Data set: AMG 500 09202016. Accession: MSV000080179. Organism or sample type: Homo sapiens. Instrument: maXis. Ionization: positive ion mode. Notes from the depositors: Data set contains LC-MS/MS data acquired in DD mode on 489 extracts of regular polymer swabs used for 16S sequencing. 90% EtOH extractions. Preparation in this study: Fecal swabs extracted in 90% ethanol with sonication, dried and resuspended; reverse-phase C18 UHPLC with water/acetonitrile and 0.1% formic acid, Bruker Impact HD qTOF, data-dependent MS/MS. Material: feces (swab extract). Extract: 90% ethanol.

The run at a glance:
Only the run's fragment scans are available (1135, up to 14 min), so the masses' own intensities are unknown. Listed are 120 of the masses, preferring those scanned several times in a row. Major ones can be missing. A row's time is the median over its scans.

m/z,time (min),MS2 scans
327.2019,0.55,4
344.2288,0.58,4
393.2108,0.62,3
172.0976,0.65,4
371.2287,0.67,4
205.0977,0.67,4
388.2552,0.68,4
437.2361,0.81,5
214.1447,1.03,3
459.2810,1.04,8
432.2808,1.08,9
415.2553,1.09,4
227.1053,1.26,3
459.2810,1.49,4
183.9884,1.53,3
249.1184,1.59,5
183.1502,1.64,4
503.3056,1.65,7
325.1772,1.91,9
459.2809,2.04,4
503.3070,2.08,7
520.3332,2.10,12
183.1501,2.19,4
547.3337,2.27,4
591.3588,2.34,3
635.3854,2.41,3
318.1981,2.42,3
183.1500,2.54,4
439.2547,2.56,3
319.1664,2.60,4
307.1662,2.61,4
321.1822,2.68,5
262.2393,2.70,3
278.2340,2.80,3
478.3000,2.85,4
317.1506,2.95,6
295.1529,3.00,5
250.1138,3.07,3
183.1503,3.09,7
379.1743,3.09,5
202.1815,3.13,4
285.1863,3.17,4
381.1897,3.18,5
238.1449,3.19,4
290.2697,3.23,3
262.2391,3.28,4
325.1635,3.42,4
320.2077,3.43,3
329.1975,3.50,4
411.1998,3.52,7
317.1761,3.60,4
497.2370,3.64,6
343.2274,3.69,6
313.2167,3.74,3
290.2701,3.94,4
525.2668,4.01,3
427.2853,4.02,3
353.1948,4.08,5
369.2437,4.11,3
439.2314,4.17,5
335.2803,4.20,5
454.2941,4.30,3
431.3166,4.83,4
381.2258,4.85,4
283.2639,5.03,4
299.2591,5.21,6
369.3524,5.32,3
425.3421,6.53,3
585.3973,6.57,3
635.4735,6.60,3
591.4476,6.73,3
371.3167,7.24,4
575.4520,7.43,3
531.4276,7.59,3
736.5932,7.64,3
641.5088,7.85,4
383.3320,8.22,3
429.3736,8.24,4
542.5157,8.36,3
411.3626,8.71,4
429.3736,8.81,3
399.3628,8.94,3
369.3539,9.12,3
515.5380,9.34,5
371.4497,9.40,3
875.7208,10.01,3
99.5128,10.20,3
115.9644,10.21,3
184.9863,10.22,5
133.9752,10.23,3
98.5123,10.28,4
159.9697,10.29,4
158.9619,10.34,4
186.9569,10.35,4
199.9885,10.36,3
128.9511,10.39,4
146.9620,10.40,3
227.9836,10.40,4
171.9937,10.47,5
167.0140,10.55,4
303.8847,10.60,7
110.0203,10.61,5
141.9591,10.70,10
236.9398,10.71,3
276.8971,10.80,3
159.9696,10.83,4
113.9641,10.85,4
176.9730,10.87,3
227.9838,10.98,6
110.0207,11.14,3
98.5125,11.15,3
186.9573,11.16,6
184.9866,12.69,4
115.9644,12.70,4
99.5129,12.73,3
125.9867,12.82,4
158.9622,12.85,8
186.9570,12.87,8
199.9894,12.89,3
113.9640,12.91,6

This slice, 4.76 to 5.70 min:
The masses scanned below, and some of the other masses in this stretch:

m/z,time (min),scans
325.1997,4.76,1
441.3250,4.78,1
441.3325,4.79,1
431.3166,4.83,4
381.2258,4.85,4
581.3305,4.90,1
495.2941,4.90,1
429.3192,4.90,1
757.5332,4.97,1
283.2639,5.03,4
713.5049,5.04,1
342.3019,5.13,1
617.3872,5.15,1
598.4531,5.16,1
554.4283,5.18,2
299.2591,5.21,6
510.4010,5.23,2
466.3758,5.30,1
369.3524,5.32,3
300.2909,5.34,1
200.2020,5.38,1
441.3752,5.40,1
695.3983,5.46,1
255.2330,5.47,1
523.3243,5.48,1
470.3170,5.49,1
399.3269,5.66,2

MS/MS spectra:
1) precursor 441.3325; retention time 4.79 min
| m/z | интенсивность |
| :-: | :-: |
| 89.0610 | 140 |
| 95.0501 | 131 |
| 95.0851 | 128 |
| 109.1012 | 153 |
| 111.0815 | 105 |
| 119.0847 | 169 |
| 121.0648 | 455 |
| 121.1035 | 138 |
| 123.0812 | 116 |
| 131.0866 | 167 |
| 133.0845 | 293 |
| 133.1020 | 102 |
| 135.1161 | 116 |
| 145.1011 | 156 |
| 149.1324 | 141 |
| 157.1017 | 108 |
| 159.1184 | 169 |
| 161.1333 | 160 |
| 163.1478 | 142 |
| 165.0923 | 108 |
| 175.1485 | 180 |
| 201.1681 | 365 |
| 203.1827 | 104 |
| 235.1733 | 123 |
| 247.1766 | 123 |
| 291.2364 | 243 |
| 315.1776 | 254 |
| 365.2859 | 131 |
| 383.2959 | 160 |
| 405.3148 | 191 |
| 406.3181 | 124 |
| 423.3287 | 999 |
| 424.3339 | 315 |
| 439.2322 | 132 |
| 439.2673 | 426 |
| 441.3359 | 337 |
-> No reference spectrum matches. Formula: undetermined. Low-mass fragments fit 163.1478 C12H19+, 161.1333 C12H17+, 157.1017 C12H13+, 149.1324 C11H17+, 145.1011 C11H13+, 135.1161 C10H15+, 133.1020 C10H13+, 123.0812 C8H11O+, 119.0847 C9H11+, 109.1012 C8H13+, 95.0851 C7H11+, 95.0501 C6H7O+.

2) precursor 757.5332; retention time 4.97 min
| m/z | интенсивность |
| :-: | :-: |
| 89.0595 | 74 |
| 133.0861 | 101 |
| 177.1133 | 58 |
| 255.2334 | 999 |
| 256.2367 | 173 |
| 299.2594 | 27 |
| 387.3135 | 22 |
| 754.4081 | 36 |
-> Likely CCCCCCCCCCCCCC(=O)OCCOCCOCCOCCOCCOCCOCCOCCOCCOCCOCCOCCO or a close isomer (C38H76O14, [M+H]+).
Assigned peaks:
  89.0595 C4H9O2+
  133.0861 C6H13O3+
  255.2334 C16H31O2+

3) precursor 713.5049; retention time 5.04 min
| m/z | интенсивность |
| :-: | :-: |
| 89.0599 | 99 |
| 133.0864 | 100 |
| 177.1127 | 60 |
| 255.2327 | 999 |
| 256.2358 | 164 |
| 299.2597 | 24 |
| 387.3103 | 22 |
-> [M+H]+ of C36H72O13; a weak lead is CCCCCCCCCCCCCC(=O)OCCOCCOCCOCCOCCOCCOCCOCCOCCOCCOCCO or something close to it.
Assigned peaks:
  89.0599 C4H9O2+
  133.0864 C6H13O3+
  177.1127 C8H17O4+
  255.2327 C16H31O2+

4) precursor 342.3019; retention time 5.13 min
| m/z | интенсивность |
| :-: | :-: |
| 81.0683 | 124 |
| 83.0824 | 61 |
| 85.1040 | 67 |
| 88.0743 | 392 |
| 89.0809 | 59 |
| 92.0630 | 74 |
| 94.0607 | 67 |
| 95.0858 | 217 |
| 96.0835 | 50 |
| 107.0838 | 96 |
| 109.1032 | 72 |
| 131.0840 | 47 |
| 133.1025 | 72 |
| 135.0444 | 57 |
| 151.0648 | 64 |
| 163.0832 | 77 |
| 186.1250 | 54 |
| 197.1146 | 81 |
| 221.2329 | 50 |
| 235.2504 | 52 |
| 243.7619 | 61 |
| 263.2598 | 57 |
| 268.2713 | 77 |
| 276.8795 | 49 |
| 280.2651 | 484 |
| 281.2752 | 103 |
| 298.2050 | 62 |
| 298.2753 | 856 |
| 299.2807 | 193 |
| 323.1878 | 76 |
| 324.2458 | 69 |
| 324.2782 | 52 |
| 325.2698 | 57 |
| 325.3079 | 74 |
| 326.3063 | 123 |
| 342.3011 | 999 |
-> Best ion formula, uncertain: C20H40NO3+.
Assigned peaks:
  95.0858 C7H11+
  280.2651 C18H34NO+
  298.2753 C18H36NO2+
  342.3011 C20H40NO3+ (precursor)

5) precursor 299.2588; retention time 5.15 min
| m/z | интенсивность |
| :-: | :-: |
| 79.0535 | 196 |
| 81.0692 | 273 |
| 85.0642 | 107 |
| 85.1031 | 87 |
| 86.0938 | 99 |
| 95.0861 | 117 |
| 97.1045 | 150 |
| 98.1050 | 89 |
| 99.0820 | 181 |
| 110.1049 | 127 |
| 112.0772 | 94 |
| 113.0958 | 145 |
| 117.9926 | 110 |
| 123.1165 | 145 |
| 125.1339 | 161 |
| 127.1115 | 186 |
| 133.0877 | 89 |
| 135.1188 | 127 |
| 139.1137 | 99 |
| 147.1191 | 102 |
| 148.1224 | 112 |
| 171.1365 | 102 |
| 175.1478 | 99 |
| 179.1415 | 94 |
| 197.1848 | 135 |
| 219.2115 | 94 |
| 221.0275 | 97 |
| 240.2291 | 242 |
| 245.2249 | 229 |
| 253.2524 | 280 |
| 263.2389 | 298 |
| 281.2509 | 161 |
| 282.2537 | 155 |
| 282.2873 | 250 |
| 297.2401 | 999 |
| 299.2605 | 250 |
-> Ion formula C18H35O3+; adduct and structure open.

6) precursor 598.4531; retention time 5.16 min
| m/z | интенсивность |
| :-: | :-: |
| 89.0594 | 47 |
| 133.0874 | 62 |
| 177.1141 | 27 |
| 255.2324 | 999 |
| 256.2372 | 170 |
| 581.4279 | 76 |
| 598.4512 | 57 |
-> Likely CCCCCCCCCCCCCC(=O)OCCOCCOCCOCCOCCOCCOCCOCCO or a close isomer (C30H60O10, [M+NH4]+). Class: Fatty Acyls.
Assigned peaks:
  89.0594 C4H9O2+
  255.2324 C16H31O2+
  581.4279 C30H61O10+
  598.4512 C30H64NO10+ (precursor)

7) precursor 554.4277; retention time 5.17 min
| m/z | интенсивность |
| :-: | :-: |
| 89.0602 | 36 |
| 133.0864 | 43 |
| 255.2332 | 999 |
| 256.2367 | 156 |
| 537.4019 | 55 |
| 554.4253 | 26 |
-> Likely CCCCCCCCCCCCCC(=O)OCCOCCOCCOCCOCCOCCOCCO or a close isomer (C28H56O9, [M+NH4]+). Class: Fatty Acyls.
Assigned peaks:
  133.0864 C6H13O3+
  255.2332 C16H31O2+
  537.4019 C28H57O9+
  554.4253 C28H60NO9+ (precursor)

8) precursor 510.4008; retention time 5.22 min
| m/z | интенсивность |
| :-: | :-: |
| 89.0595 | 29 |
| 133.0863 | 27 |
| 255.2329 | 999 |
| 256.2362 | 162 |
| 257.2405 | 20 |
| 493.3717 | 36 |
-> [M+NH4]+ of C26H52O8; a weak lead is CCCCCCCCCCCCCC(=O)OCCOCCOCCOCCOCCOCCO or something close to it.
Assigned peaks:
  255.2329 C16H31O2+

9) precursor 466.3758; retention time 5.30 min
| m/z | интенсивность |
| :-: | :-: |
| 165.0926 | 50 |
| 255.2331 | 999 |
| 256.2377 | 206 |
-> [M+NH4]+ of C24H48O7; a weak lead is CCCCCCCCCCCCCC(=O)OCCOCCOCCOCCOCCO or something close to it.
Assigned peaks:
  255.2331 C16H31O2+

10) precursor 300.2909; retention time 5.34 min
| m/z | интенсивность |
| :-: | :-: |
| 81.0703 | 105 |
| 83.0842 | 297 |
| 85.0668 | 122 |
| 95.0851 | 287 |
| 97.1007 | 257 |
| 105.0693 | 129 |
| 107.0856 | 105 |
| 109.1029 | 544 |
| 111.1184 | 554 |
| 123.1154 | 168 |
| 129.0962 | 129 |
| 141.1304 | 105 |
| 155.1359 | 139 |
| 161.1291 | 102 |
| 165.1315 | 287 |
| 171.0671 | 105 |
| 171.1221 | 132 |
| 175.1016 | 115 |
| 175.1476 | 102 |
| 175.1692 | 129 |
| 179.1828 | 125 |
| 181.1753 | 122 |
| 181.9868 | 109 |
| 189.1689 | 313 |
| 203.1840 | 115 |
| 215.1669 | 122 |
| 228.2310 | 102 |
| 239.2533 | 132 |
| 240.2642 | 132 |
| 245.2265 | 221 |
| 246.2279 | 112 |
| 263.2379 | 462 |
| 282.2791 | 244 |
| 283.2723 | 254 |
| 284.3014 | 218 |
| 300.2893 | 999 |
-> Best ion formula, uncertain: C18H38NO2+. Much of the strong signal is not assigned to this ion.

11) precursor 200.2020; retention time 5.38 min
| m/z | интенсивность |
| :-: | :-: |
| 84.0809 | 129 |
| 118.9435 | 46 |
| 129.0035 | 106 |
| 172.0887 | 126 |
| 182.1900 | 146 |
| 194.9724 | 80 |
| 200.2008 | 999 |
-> Ion formula C12H26NO+; adduct and structure open. A better scan would help confirm this.

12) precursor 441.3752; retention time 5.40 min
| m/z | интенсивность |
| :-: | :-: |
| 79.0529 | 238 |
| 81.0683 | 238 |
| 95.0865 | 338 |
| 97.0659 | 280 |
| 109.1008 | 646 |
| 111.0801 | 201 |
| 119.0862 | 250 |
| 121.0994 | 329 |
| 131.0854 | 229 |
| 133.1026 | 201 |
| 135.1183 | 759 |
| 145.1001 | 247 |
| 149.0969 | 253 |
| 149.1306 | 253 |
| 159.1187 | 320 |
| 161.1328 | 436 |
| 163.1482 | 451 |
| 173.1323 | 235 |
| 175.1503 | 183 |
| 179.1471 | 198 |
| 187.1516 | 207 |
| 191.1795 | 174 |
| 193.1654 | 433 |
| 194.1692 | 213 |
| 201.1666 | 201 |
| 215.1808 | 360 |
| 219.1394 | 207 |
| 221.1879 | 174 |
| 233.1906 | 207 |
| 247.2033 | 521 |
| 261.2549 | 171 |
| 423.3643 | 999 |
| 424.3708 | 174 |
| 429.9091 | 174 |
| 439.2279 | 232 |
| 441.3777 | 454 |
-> Ion formula C30H49O2+; adduct and structure open.

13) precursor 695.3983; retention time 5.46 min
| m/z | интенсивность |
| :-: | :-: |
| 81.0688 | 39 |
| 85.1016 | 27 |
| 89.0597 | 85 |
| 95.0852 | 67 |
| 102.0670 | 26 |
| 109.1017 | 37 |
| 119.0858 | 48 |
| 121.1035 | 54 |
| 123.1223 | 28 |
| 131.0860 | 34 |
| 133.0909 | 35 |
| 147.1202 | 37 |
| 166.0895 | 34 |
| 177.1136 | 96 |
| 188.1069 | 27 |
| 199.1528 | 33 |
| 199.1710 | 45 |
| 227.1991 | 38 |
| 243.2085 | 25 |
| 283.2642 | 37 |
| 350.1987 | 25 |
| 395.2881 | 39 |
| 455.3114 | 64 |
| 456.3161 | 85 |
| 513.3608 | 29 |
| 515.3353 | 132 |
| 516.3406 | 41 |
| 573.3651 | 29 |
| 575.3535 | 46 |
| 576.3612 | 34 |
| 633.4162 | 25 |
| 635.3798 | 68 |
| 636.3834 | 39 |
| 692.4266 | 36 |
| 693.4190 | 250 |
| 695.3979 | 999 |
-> Best ion formula, uncertain: C35H60NaO12+.

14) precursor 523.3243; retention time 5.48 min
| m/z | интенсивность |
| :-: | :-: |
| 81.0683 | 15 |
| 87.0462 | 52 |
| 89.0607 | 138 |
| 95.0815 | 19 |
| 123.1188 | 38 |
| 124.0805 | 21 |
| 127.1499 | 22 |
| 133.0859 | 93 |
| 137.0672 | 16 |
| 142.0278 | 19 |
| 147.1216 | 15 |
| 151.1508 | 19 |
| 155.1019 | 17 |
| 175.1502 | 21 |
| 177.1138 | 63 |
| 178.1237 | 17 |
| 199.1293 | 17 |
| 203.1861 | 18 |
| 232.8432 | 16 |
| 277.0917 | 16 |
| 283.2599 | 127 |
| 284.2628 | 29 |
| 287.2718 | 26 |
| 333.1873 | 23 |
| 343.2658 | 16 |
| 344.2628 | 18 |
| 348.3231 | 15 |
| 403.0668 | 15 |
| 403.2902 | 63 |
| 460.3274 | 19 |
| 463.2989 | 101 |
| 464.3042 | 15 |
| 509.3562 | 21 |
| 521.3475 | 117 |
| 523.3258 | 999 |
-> Best ion formula, uncertain: C27H48NaO8+. A better scan would help confirm this.

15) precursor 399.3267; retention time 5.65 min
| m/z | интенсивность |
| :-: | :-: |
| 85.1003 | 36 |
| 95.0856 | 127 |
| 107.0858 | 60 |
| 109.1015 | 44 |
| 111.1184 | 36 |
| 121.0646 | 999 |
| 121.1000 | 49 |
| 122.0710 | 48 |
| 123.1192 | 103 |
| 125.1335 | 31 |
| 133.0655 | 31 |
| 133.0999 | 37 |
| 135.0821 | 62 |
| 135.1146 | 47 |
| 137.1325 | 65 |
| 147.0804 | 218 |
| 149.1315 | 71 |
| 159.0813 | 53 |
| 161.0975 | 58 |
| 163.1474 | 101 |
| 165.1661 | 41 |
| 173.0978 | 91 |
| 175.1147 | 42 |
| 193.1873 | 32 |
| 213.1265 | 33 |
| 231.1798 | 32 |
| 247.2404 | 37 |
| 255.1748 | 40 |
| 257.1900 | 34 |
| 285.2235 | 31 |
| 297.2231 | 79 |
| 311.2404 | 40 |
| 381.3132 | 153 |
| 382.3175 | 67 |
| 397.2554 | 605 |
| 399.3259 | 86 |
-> Best ion formula, uncertain: C27H43O2+. A better scan would help confirm this.
Assigned peaks:
  95.0856 C7H11+
  107.0858 C8H11+
  109.1015 C8H13+
  121.0646 C8H9O+
  137.1325 C10H17+
  147.0804 C10H11O+
  159.0813 C11H11O+
  163.1474 C12H19+
  297.2231 C21H29O+
  399.3259 C27H43O2+ (precursor)

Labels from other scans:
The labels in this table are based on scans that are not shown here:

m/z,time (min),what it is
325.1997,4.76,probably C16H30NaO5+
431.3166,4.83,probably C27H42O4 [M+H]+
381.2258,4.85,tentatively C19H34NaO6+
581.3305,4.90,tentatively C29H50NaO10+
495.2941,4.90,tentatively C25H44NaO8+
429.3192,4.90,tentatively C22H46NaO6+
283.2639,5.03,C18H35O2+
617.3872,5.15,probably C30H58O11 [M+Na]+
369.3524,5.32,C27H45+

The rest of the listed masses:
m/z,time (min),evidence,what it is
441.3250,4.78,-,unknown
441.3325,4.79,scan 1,unknown
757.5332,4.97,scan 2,"likely CCCCCCCCCCCCCC(=O)OCCOCCOCCOCCOCCOCCOCCOCCOCCOCCOCCOCCO or an isomer, C38H76O14 [M+H]+, usually a lab contaminant"
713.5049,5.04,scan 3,"tentatively CCCCCCCCCCCCCC(=O)OCCOCCOCCOCCOCCOCCOCCOCCOCCOCCOCCO or an isomer, C36H72O13 [M+H]+, usually a lab contaminant"
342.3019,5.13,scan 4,tentatively C20H40NO3+
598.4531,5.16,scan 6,"likely CCCCCCCCCCCCCC(=O)OCCOCCOCCOCCOCCOCCOCCOCCO or an isomer, C30H60O10 [M+NH4]+, usually a lab contaminant"
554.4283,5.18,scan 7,"likely CCCCCCCCCCCCCC(=O)OCCOCCOCCOCCOCCOCCOCCO or an isomer, C28H56O9 [M+NH4]+, usually a lab contaminant"
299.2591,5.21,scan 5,probably C18H35O3+
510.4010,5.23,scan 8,"tentatively CCCCCCCCCCCCCC(=O)OCCOCCOCCOCCOCCOCCO or an isomer, C26H52O8 [M+NH4]+, usually a lab contaminant"
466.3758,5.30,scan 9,"tentatively CCCCCCCCCCCCCC(=O)OCCOCCOCCOCCOCCO or an isomer, C24H48O7 [M+NH4]+, usually a lab contaminant"
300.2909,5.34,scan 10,tentatively C18H38NO2+ (the spectrum may be mixed)
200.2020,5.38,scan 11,probably C12H26NO+
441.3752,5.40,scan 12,probably C30H49O2+
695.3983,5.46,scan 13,tentatively C35H60NaO12+
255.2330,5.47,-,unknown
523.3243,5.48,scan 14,tentatively C27H48NaO8+
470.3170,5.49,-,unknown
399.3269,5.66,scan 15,tentatively C27H43O2+